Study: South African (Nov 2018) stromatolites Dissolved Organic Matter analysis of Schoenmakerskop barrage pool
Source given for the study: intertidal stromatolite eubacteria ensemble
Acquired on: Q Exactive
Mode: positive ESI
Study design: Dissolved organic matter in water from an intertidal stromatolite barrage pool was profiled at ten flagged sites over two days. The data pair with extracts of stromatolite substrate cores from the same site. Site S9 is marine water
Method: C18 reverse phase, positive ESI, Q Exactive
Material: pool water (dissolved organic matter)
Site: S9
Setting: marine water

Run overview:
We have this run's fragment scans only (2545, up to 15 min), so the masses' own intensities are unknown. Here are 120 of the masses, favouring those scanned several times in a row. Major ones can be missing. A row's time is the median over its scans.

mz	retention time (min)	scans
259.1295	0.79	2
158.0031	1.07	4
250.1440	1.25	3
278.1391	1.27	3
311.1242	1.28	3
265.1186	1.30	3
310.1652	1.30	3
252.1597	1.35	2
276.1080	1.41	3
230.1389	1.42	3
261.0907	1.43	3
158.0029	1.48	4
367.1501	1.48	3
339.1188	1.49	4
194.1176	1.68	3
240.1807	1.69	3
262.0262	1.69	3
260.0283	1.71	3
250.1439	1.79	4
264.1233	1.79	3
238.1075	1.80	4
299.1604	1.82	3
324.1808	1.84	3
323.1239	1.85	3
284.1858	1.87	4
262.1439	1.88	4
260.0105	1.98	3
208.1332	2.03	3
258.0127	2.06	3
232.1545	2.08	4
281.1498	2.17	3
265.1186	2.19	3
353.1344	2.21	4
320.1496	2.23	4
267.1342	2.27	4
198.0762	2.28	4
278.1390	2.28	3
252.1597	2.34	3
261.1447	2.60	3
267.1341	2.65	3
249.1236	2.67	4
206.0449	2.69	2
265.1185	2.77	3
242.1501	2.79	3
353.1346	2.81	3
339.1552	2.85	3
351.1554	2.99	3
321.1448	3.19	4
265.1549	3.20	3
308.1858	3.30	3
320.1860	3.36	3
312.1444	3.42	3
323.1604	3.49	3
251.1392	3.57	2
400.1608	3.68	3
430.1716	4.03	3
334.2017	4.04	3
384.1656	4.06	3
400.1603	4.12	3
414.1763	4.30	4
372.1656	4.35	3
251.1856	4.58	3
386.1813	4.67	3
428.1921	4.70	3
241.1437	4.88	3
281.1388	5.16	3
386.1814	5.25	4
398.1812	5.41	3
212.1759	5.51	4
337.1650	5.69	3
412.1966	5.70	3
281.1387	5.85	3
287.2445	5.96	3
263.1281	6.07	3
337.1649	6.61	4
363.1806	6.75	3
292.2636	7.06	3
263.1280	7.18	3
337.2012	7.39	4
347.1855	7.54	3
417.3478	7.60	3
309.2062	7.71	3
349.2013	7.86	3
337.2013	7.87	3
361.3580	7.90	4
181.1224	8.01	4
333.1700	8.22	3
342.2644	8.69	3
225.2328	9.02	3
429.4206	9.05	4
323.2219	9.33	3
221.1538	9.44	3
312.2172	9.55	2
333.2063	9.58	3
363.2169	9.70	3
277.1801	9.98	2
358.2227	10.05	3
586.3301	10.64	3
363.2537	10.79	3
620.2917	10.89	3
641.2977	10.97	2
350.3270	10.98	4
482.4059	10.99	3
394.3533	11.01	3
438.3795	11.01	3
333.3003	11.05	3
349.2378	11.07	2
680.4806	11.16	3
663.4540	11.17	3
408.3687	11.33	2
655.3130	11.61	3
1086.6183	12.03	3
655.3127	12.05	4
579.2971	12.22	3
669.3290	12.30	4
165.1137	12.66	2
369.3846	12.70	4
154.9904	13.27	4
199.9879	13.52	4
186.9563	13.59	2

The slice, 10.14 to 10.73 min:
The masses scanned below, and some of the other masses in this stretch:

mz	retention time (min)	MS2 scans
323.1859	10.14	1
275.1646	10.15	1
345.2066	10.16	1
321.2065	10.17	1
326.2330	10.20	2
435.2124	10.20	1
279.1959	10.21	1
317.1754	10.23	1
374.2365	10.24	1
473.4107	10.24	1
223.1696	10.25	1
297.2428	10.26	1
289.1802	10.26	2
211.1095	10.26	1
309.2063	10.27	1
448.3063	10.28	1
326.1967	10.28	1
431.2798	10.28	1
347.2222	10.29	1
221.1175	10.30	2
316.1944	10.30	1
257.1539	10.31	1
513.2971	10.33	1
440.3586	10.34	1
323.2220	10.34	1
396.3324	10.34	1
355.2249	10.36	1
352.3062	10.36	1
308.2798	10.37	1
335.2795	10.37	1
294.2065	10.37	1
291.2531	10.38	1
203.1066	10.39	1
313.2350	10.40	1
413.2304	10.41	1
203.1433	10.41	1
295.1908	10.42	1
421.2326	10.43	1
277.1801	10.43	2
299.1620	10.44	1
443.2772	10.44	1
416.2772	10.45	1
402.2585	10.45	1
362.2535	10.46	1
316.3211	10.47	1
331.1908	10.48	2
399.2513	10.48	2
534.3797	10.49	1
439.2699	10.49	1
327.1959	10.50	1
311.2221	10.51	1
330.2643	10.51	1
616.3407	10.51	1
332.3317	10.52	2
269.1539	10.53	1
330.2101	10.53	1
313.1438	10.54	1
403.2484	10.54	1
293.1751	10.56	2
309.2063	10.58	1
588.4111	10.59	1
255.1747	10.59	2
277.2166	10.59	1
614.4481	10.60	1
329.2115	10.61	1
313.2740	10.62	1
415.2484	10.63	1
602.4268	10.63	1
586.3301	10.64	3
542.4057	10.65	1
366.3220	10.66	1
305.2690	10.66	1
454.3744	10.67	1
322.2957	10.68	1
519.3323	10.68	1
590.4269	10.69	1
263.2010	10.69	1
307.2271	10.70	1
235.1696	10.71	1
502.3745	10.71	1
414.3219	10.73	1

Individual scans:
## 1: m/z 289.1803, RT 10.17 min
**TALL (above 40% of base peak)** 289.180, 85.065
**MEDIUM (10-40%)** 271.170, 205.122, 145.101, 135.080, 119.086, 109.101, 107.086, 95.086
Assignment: The ion is C18H25O3+. Confidence 1.00.
Assigned peaks: m/z 85.065 C5H9O+; m/z 95.086 C7H11+ loss of C11H14O3; m/z 107.086 C8H11+ loss of C10H14O3; m/z 109.101 C8H13+ loss of C10H12O3; m/z 119.086 C9H11+ loss of C9H14O3; m/z 135.080 C9H11O+ loss of C9H14O2; m/z 145.101 C11H13+ loss of C7H12O3; m/z 205.122 C13H17O2+ loss of C5H8O; m/z 271.170 C18H23O2+ loss of H2O; m/z 289.180 C18H25O3+ precursor

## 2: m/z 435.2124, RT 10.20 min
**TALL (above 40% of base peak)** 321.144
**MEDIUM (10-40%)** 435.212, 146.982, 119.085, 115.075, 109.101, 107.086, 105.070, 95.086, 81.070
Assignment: Candidate ion formulas, none certain: C22H31N2O7+ 0.57. Top candidate: [M+H]+ of C22H30N2O7. If C22H31N2O7+: fragments: 321.144 C16H21N2O5+, 119.085 C9H11+, 115.075 C6H11O2+, 109.101 C8H13+, 107.086 C8H11+, 105.070 C8H9+, 95.086 C7H11+, 81.070 C6H9+.

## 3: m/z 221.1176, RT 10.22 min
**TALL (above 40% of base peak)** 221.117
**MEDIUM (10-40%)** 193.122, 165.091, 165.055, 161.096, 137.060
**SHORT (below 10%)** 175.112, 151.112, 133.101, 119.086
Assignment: The ion is C13H17O3+. Confidence 1.00.
Assigned peaks: m/z 119.086 C9H11+ loss of C4H6O3; m/z 133.101 C10H13+ loss of C3H4O3; m/z 137.060 C8H9O2+ loss of C5H8O; m/z 151.112 C10H15O+ loss of C3H2O2; m/z 161.096 C11H13O+ loss of C2H4O2; m/z 165.055 C9H9O3+ loss of C4H8; m/z 165.091 C10H13O2+ loss of C3H4O; m/z 175.112 C12H15O+ loss of CH2O2; m/z 193.122 C12H17O2+ loss of CO; m/z 221.117 C13H17O3+ precursor

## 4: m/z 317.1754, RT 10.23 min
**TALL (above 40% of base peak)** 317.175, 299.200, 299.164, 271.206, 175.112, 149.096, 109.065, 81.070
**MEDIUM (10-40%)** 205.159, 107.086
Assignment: Tentative composition C19H25O4+. Confidence 0.81.
Assigned peaks: m/z 81.070 C6H9+; m/z 107.086 C8H11+; m/z 109.065 C7H9O+; m/z 149.096 C10H13O+ loss of C9H12O3; m/z 175.112 C12H15O+ loss of C7H10O3; m/z 205.159 C14H21O+ loss of C5H4O3; m/z 299.164 C19H23O3+ loss of H2O; m/z 317.175 C19H25O4+ precursor

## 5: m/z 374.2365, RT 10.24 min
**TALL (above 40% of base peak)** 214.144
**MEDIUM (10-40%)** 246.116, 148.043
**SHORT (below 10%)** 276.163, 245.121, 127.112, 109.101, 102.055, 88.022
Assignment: Likely formula C19H35NO4S ([M+H]+, ion C19H36NO4S+). Confidence 0.74.
Assigned peaks: m/z 102.055 C4H8NO2+; m/z 109.101 C8H13+; m/z 127.112 C8H15O+; m/z 148.043 C5H10NO2S+; m/z 214.144 C11H20NO3+ loss of C8H16OS; m/z 246.116 C11H20NO3S+ loss of C8H16O; m/z 276.163 C13H26NO3S+ loss of C6H10O

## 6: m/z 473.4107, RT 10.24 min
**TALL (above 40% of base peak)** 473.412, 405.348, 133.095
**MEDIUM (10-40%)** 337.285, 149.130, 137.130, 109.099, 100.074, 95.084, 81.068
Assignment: Losses from the precursor: C5H8 to 405.348.

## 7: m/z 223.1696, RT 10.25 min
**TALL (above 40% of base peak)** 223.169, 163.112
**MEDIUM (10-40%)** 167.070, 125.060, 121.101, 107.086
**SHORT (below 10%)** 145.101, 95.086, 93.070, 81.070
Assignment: Likely formula C14H22O2 ([M+H]+, ion C14H23O2+). Confidence 0.76.
Assigned peaks: m/z 81.070 C6H9+ loss of C8H14O2; m/z 93.070 C7H9+ loss of C7H14O2; m/z 95.086 C7H11+ loss of C7H12O2; m/z 107.086 C8H11+ loss of C6H12O2; m/z 121.101 C9H13+ loss of C5H10O2; m/z 125.060 C7H9O2+ loss of C7H14; m/z 145.101 C11H13+; m/z 163.112 C11H15O+ loss of C3H8O; m/z 223.169 C14H23O2+ precursor

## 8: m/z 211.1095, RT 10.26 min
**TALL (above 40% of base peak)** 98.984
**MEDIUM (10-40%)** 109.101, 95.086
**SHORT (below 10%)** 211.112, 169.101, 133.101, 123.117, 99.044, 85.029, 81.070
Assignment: The ion is C13H16NaO+. Another ion of the same compound would help confirm this. Confidence 0.98.
Assigned peaks: m/z 81.070 C6H9+ loss of C7H7NaO; m/z 95.086 C7H11+ loss of C6H5NaO; m/z 109.101 C8H13+ loss of C5H3NaO; m/z 123.117 C9H15+ loss of C4HNaO; m/z 133.101 C10H13+ loss of C3H3NaO; m/z 169.101 C13H13+

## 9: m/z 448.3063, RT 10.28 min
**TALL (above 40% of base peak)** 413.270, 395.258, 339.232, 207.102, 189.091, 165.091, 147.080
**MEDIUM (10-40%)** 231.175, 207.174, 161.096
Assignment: The ion is C26H42NO5+. Confidence 1.00.
Assigned peaks: m/z 147.080 C10H11O+; m/z 161.096 C11H13O+; m/z 165.091 C10H13O2+; m/z 189.091 C12H13O2+; m/z 207.102 C12H15O3+; m/z 207.174 C14H23O+; m/z 231.175 C16H23O+; m/z 339.232 C23H31O2+; m/z 395.258 C26H35O3+ loss of 2 H2O + NH3; m/z 413.270 C26H37O4+ loss of H2O + NH3

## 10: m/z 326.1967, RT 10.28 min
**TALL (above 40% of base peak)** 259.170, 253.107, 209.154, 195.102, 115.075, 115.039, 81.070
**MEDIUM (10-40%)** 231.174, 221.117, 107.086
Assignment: Tentative composition C17H28NO5+. Confidence 0.82.
Assigned peaks: m/z 81.070 C6H9+; m/z 107.086 C8H11+; m/z 115.039 C5H7O3+; m/z 115.075 C6H11O2+; m/z 195.102 C11H15O3+ loss of C6H13NO2; m/z 209.154 C13H21O2+ loss of C4H7NO3; m/z 221.117 C13H17O3+ loss of C4H11NO2; m/z 231.174 C16H23O+ loss of CH5NO4; m/z 253.107 C13H17O5+ loss of C4H11N

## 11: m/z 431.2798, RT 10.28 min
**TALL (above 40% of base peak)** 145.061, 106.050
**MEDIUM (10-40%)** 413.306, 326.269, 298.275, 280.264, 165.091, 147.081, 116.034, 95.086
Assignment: The ion is C26H39O5+. Another ion of the same compound would help confirm this. Some main peaks are unassigned, so the spectrum may be mixed.

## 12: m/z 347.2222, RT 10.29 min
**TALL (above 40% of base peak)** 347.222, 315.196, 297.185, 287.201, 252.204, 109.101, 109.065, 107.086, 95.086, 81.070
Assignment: The ion is C21H31O4+. Confidence 1.00.
Assigned peaks: m/z 81.070 C6H9+; m/z 95.086 C7H11+; m/z 107.086 C8H11+; m/z 109.065 C7H9O+; m/z 109.101 C8H13+; m/z 287.201 C19H27O2+ loss of C2H4O2; m/z 297.185 C20H25O2+; m/z 315.196 C20H27O3+ loss of CH4O; m/z 347.222 C21H31O4+ precursor

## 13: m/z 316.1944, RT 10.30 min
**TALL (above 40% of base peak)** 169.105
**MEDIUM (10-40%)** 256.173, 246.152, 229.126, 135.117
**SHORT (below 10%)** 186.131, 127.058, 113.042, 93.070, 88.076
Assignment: Likely formula C16H29NO3S ([M+H]+, ion C16H30NO3S+). Confidence 0.89.
Assigned peaks: m/z 88.076 C4H10NO+; m/z 127.058 C7H11S+ loss of C9H19NO3; m/z 135.117 C10H15+ loss of C6H15NO3S; m/z 169.105 C10H17S+ loss of C6H13NO3; m/z 186.131 C10H20NS+ loss of C6H10O3; m/z 229.126 C12H21O2S+ loss of C4H9NO; m/z 246.152 C12H24NO2S+ loss of C4H6O; m/z 256.173 C14H26NOS+ loss of C2H4O2

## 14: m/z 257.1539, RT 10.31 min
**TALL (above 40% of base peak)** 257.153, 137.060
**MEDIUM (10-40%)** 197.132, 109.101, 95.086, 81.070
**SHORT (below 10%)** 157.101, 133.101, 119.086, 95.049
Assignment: The ion is C17H21O2+. Confidence 0.99.
Assigned peaks: m/z 81.070 C6H9+ loss of C11H12O2; m/z 95.049 C6H7O+ loss of C11H14O; m/z 95.086 C7H11+ loss of C10H10O2; m/z 109.101 C8H13+ loss of C9H8O2; m/z 119.086 C9H11+ loss of C8H10O2; m/z 133.101 C10H13+ loss of C7H8O2; m/z 137.060 C8H9O2+ loss of C9H12; m/z 157.101 C12H13+ loss of C5H8O2; m/z 197.132 C15H17+ loss of C2H4O2; m/z 257.153 C17H21O2+ precursor

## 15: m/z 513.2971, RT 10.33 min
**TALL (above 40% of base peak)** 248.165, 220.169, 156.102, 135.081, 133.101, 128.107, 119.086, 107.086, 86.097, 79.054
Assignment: Tentative composition C29H41N2O6+. Another ion of the same compound would help confirm this. Confidence 0.79.
Assigned peaks: m/z 79.054 C6H7+; m/z 86.097 C5H12N+; m/z 107.086 C8H11+; m/z 119.086 C9H11+; m/z 128.107 C7H14NO+; m/z 133.101 C10H13+; m/z 135.081 C9H11O+; m/z 156.102 C8H14NO2+; m/z 220.169 C14H22NO+; m/z 248.165 C15H22NO2+

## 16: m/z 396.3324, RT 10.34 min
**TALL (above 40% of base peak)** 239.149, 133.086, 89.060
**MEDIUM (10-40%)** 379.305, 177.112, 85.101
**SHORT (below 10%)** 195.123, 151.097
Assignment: Tentatively 2-[2-[2-[2-(2-decoxyethoxy)ethoxy]ethoxy]ethoxy]ethanol, CCCCCCCCCCOCCOCCOCCOCCOCCO or a related isomer (C20H42O6, [M+NH4]+). Confidence 0.57. Class: Organooxygen compounds.
Assigned peaks: m/z 85.101 C6H13+; m/z 89.060 C4H9O2+; m/z 133.086 C6H13O3+; m/z 151.097 C6H15O4+; m/z 177.112 C8H17O4+; m/z 195.123 C8H19O5+; m/z 239.149 C10H23O6+ loss of C10H23N; m/z 379.305 C20H43O6+ loss of NH3

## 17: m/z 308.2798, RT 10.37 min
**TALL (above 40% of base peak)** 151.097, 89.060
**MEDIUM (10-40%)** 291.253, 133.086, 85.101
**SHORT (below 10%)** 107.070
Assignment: Tentatively 2-[2-(2-decoxyethoxy)ethoxy]ethanol, CCCCCCCCCCOCCOCCOCCO or a related isomer (C16H34O4, [M+NH4]+). Confidence 0.56.
Assigned peaks: m/z 85.101 C6H13+; m/z 107.070 C4H11O3+; m/z 151.097 C6H15O4+ loss of C10H23N; m/z 291.253 C16H35O4+ loss of NH3

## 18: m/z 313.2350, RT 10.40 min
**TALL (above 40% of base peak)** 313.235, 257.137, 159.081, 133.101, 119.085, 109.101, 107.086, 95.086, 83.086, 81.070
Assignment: Comes out with scan 17, and together they fit one molecule, C16H34O4, as [M+NH4]+ there and [M+Na]+ here. That would make the ion C16H34NaO4+.
Assigned peaks: m/z 81.070 C6H9+; m/z 83.086 C6H11+; m/z 95.086 C7H11+; m/z 107.086 C8H11+; m/z 109.101 C8H13+; m/z 119.085 C9H11+; m/z 133.101 C10H13+; m/z 313.235 C16H34NaO4+ precursor

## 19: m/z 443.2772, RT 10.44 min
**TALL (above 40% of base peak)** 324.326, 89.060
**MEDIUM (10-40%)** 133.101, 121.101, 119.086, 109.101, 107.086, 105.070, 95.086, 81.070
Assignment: Likely formula C25H40O5 ([M+Na]+, ion C25H40NaO5+). Confidence 0.75.
Assigned peaks: m/z 81.070 C6H9+; m/z 95.086 C7H11+; m/z 105.070 C8H9+; m/z 107.086 C8H11+; m/z 109.101 C8H13+; m/z 119.086 C9H11+; m/z 121.101 C9H13+; m/z 133.101 C10H13+

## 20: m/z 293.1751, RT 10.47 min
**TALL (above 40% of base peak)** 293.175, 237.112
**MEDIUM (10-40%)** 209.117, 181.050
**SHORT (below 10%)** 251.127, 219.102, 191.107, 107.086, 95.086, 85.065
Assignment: The ion is C17H25O4+. This scan alone may not settle the call. Confidence 0.98.
Assigned peaks: m/z 85.065 C5H9O+; m/z 95.086 C7H11+ loss of C10H14O4; m/z 107.086 C8H11+ loss of C9H14O4; m/z 181.050 C9H9O4+ loss of C8H16; m/z 191.107 C12H15O2+ loss of C5H10O2; m/z 209.117 C12H17O3+ loss of C5H8O; m/z 219.102 C13H15O3+ loss of C4H10O; m/z 237.112 C13H17O4+ loss of C4H8; m/z 251.127 C14H19O4+ loss of C3H6; m/z 293.175 C17H25O4+ precursor

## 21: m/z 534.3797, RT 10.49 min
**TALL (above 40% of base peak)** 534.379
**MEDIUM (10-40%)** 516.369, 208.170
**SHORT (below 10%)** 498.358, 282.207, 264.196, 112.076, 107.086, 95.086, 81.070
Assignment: The ion is C31H52NO6+. Confidence 0.97.
Assigned peaks: m/z 81.070 C6H9+; m/z 95.086 C7H11+; m/z 107.086 C8H11+; m/z 112.076 C6H10NO+; m/z 208.170 C13H22NO+; m/z 264.196 C16H26NO2+; m/z 282.207 C16H28NO3+; m/z 498.358 C31H48NO4+ loss of 2 H2O; m/z 516.369 C31H50NO5+ loss of H2O; m/z 534.379 C31H52NO6+ precursor

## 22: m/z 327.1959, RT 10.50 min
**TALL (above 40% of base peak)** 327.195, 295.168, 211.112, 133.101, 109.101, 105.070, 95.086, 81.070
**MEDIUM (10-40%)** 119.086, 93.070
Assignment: The ion is C21H27O3+. Confidence 1.00.
Assigned peaks: m/z 81.070 C6H9+; m/z 93.070 C7H9+; m/z 95.086 C7H11+; m/z 105.070 C8H9+; m/z 109.101 C8H13+; m/z 119.086 C9H11+; m/z 133.101 C10H13+ loss of C11H14O3; m/z 211.112 C15H15O+ loss of C6H12O2; m/z 295.168 C20H23O2+ loss of CH4O; m/z 327.195 C21H27O3+ precursor

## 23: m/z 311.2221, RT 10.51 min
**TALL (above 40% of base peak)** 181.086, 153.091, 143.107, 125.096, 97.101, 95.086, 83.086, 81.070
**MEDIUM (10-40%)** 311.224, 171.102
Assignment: The ion is C18H31O4+. Confidence 1.00.
Assigned peaks: m/z 81.070 C6H9+; m/z 83.086 C6H11+; m/z 95.086 C7H11+; m/z 97.101 C7H13+; m/z 125.096 C8H13O+ loss of C10H18O3; m/z 143.107 C8H15O2+ loss of C10H16O2; m/z 153.091 C9H13O2+ loss of C9H18O2; m/z 171.102 C9H15O3+ loss of C9H16O; m/z 181.086 C10H13O3+ loss of C8H18O; m/z 311.224 C18H31O4+ precursor

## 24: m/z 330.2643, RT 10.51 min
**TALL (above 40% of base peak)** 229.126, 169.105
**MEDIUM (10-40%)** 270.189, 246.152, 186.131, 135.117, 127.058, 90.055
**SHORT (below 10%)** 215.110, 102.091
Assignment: Tentative composition C18H36NO4+. Some main peaks are unassigned, so the spectrum may be mixed.

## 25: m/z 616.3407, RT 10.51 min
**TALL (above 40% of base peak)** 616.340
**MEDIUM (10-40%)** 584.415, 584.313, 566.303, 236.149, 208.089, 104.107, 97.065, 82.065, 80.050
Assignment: Losses from the precursor: CH4O to 584.313. Candidate ion formulas, none certain: C34H51NO7P+ 0.88; C35H51ClNO6+ 0.09. Top candidate: [M+H]+ of C34H50NO7P. If C34H51NO7P+: assigned product ions: 584.313 C33H47NO6P+, 566.303 C33H45NO5P+, 104.107 C5H14NO+, 97.065 C6H9O+, 82.065 C5H8N+, 80.050 C5H6N+.

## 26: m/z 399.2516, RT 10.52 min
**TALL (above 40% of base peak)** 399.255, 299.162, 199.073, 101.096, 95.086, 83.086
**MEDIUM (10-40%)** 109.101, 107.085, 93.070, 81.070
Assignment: [M+H]+ of C18H39O7P, probably Tri(butoxyethyl)phosphate, CCCCOCCOP(=O)(OCCOCCCC)OCCOCCCC. This scan alone may not settle the call. Confidence 0.88.
Possible structures for C18H39O7P [M+H]+ (probability): Tri(butoxyethyl)phosphate, CCCCOCCOP(=O)(OCCOCCCC)OCCOCCCC 0.88; none of these 0.12
Assigned peaks: m/z 81.070 C6H9+; m/z 83.086 C6H11+; m/z 93.070 C7H9+; m/z 95.086 C7H11+; m/z 101.096 C6H13O+ (*CCOCCCC); m/z 107.085 C8H11+; m/z 109.101 C8H13+; m/z 199.073 C6H16O5P+; m/z 299.162 C12H28O6P+ (*OP(=O)(OCCOCCCC)OCCOCCCC); m/z 399.255 C18H40O7P+ precursor

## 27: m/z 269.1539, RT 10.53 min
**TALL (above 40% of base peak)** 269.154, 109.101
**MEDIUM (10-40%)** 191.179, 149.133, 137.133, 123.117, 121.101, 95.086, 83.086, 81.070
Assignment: The ion is C18H21O2+. Confidence 0.97.
Assigned peaks: m/z 81.070 C6H9+ loss of C12H12O2; m/z 83.086 C6H11+ loss of C12H10O2; m/z 95.086 C7H11+ loss of C11H10O2; m/z 109.101 C8H13+ loss of C10H8O2; m/z 121.101 C9H13+ loss of C9H8O2; m/z 123.117 C9H15+ loss of C9H6O2; m/z 137.133 C10H17+ loss of C8H4O2; m/z 149.133 C11H17+ loss of C7H4O2; m/z 269.154 C18H21O2+ precursor

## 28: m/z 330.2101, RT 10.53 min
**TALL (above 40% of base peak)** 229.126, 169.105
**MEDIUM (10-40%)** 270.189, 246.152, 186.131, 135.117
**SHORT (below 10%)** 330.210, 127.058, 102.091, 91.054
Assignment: Likely formula C17H31NO3S ([M+H]+, ion C17H32NO3S+). Confidence 0.92.
Assigned peaks: m/z 91.054 C7H7+; m/z 102.091 C5H12NO+; m/z 127.058 C7H11S+; m/z 135.117 C10H15+ loss of C7H17NO3S; m/z 169.105 C10H17S+ loss of C7H15NO3; m/z 186.131 C10H20NS+ loss of C7H12O3; m/z 229.126 C12H21O2S+ loss of C5H11NO; m/z 246.152 C12H24NO2S+ loss of C5H8O; m/z 270.189 C15H28NOS+ loss of C2H4O2; m/z 330.210 C17H32NO3S+ precursor

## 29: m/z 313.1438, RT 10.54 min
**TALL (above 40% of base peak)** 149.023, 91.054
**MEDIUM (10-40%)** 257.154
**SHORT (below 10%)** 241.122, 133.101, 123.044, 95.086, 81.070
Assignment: The ion is C19H21O4+. Confidence 1.00.
Assigned peaks: m/z 91.054 C7H7+; m/z 123.044 C7H7O2+ loss of C12H14O2; m/z 133.101 C10H13+ loss of C9H8O4; m/z 149.023 C8H5O3+ loss of C11H16O; m/z 241.122 C16H17O2+ loss of C3H4O2; m/z 257.154 C17H21O2+ loss of C2O2

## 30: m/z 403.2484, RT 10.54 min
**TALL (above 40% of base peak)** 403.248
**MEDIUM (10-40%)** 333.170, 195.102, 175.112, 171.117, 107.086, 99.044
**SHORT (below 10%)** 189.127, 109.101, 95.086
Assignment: The ion is C24H35O5+. Confidence 1.00.
Assigned peaks: m/z 95.086 C7H11+; m/z 99.044 C5H7O2+; m/z 107.086 C8H11+; m/z 109.101 C8H13+; m/z 171.117 C13H15+; m/z 175.112 C12H15O+; m/z 189.127 C13H17O+; m/z 195.102 C11H15O3+; m/z 333.170 C19H25O5+ loss of C5H10; m/z 403.248 C24H35O5+ precursor

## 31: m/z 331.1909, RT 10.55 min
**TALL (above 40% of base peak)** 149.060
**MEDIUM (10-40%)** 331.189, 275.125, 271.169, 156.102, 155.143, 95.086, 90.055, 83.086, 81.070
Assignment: Likely formula C20H26O4 ([M+H]+, ion C20H27O4+). Confidence 0.72.
Assigned peaks: m/z 81.070 C6H9+; m/z 83.086 C6H11+; m/z 95.086 C7H11+; m/z 149.060 C9H9O2+ loss of C11H18O2; m/z 155.143 C10H19O+ loss of C10H8O3; m/z 271.169 C18H23O2+ loss of C2H4O2; m/z 331.189 C20H27O4+ precursor

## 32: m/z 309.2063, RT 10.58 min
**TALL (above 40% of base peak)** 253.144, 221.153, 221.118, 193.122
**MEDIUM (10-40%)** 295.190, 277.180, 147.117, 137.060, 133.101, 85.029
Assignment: Likely formula C18H28O4 ([M+H]+, ion C18H29O4+). Confidence 0.84.
Assigned peaks: m/z 85.029 C4H5O2+; m/z 133.101 C10H13+ loss of C8H16O4; m/z 137.060 C8H9O2+ loss of C10H20O2; m/z 147.117 C11H15+ loss of C7H14O4; m/z 193.122 C12H17O2+ loss of C6H12O2; m/z 221.118 C13H17O3+ loss of C5H12O; m/z 221.153 C14H21O2+ loss of C4H8O2; m/z 253.144 C14H21O4+ loss of C4H8; m/z 277.180 C17H25O3+ loss of CH4O; m/z 295.190 C17H27O4+ loss of CH2

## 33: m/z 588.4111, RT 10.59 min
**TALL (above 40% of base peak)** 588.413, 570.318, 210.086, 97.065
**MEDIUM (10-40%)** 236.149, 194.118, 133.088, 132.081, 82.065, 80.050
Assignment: Tentative composition C31H58NO9+. Confidence 0.84.
Assigned peaks: m/z 80.050 C5H6N+; m/z 82.065 C5H8N+; m/z 97.065 C6H9O+; m/z 132.081 C9H10N+; m/z 194.118 C11H16NO2+; m/z 236.149 C10H22NO5+; m/z 588.413 C31H58NO9+ precursor

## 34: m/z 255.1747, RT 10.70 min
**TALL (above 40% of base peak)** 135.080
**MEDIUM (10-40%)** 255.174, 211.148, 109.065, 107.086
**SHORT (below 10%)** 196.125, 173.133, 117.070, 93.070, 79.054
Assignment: The ion is C18H23O+. Confidence 0.99.
Assigned peaks: m/z 79.054 C6H7+ loss of C12H16O; m/z 93.070 C7H9+ loss of C11H14O; m/z 107.086 C8H11+ loss of C10H12O; m/z 109.065 C7H9O+ loss of C11H14; m/z 117.070 C9H9+ loss of C9H14O; m/z 135.080 C9H11O+ loss of C9H12; m/z 173.133 C13H17+ loss of C5H6O; m/z 211.148 C16H19+ loss of C2H4O; m/z 255.174 C18H23O+ precursor

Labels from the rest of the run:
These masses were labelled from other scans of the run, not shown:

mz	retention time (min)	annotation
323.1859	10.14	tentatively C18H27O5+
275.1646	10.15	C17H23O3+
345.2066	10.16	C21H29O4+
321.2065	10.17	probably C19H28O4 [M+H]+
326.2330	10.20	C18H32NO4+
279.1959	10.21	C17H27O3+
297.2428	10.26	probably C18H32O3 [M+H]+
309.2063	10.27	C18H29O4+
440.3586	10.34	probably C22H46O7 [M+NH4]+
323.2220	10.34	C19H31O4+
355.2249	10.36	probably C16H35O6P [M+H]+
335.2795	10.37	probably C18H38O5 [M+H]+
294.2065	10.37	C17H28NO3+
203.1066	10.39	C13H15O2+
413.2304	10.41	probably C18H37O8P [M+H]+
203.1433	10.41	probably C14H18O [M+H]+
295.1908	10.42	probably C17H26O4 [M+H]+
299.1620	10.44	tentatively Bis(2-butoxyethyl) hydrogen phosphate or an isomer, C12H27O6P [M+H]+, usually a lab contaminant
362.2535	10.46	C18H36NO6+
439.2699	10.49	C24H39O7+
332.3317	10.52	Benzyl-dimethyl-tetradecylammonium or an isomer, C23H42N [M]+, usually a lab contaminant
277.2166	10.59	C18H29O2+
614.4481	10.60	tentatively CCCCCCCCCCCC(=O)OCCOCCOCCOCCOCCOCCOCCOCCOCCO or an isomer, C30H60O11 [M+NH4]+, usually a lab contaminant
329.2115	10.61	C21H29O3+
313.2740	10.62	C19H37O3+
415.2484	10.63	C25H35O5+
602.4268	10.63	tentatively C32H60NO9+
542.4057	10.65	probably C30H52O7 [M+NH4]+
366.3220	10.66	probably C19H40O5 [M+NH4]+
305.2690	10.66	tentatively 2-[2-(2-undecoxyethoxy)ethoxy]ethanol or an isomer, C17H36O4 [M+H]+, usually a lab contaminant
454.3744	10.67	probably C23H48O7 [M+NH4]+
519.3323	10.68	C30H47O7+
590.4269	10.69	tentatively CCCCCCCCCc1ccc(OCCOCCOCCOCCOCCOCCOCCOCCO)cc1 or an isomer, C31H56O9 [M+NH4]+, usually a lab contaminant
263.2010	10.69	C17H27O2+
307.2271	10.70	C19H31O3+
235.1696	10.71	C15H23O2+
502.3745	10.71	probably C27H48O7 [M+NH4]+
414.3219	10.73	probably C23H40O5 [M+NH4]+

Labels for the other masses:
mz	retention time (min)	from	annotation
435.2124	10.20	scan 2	unknown
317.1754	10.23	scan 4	tentatively C19H25O4+
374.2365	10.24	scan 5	probably C19H35NO4S [M+H]+
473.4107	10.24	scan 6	unknown
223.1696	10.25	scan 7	probably C14H22O2 [M+H]+
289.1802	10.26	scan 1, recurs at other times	C18H25O3+ (perhaps background, or a peak's tail)
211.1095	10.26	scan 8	probably C13H16NaO+
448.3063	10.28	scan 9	C26H42NO5+
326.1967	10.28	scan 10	tentatively C17H28NO5+
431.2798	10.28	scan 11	probably C26H39O5+ (the spectrum may be mixed)
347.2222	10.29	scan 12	C21H31O4+
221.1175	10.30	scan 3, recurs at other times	C13H17O3+ (perhaps background, or a peak's tail)
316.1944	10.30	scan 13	probably C16H29NO3S [M+H]+
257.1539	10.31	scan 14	C17H21O2+
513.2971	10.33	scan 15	tentatively C29H41N2O6+
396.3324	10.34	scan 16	tentatively 2-[2-[2-[2-(2-decoxyethoxy)ethoxy]ethoxy]ethoxy]ethanol or an isomer, C20H42O6 [M+NH4]+, usually a lab contaminant
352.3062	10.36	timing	probably [M+NH4]+ of the molecule that gives 335.2795 (C18H38O5)
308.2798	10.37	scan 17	tentatively 2-[2-(2-decoxyethoxy)ethoxy]ethanol or an isomer, C16H34O4 [M+NH4]+, usually a lab contaminant
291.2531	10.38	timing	probably [M+H]+ of the molecule that gives 308.2798 (tentatively 2-[2-(2-decoxyethoxy)ethoxy]ethanol or an isomer), usually a lab contaminant
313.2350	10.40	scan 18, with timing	probably [M+Na]+ of the molecule that gives 308.2798 (tentatively 2-[2-(2-decoxyethoxy)ethoxy]ethanol or an isomer), usually a lab contaminant
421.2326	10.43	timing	probably [M+Na]+ of the molecule that gives 399.2513 (likely Tri(butoxyethyl)phosphate), usually a lab contaminant
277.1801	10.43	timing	probably [M+H-H2O]+ of the molecule that gives 295.1908 (C17H26O4)
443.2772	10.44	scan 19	probably C25H40O5 [M+Na]+
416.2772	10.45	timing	probably [M+NH4]+ of the molecule that gives 399.2513 (likely Tri(butoxyethyl)phosphate), usually a lab contaminant
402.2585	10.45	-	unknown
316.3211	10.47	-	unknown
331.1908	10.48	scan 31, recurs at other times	probably C20H26O4 [M+H]+ (perhaps background, or a peak's tail)
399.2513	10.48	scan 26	likely Tri(butoxyethyl)phosphate, C18H39O7P [M+H]+, usually a lab contaminant
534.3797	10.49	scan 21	C31H52NO6+
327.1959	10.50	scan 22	C21H27O3+
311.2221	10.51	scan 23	C18H31O4+
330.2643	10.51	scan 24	tentatively C18H36NO4+ (the spectrum may be mixed)
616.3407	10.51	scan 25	unknown
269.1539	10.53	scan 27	C18H21O2+
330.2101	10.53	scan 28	probably C17H31NO3S [M+H]+
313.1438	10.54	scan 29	C19H21O4+
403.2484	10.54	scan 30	C24H35O5+
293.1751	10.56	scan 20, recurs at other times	probably C17H25O4+ (perhaps background, or a peak's tail)
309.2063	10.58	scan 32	probably C18H28O4 [M+H]+
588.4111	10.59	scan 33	tentatively C31H58NO9+
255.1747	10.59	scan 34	C18H23O+
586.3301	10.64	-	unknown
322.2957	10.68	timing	probably [M+NH4]+ of the molecule that gives 305.2690 (tentatively 2-[2-(2-undecoxyethoxy)ethoxy]ethanol or an isomer), usually a lab contaminant

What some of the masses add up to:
- At 10.37 min, 3 masses probably come from one molecule, tentatively 2-[2-(2-decoxyethoxy)ethoxy]ethanol or an isomer (C16H34O4), usually a lab contaminant: 308.2798 [M+NH4]+, 291.2531 [M+H]+ and 313.2350 [M+Na]+.
- At 10.37 min, 2 masses probably come from one molecule, C18H38O5: 335.2795 [M+H]+ and 352.3062 [M+NH4]+.
- At 10.42 min, 2 masses probably come from one molecule, C17H26O4: 295.1908 [M+H]+ and 277.1801 [M+H-H2O]+.
- At 10.48 min, 3 masses probably come from one molecule, likely Tri(butoxyethyl)phosphate (C18H39O7P), usually a lab contaminant: 399.2513 [M+H]+, 421.2326 [M+Na]+ and 416.2772 [M+NH4]+.
- At 10.66 min, 2 masses probably come from one molecule, tentatively 2-[2-(2-undecoxyethoxy)ethoxy]ethanol or an isomer (C17H36O4), usually a lab contaminant: 305.2690 [M+H]+ and 322.2957 [M+NH4]+.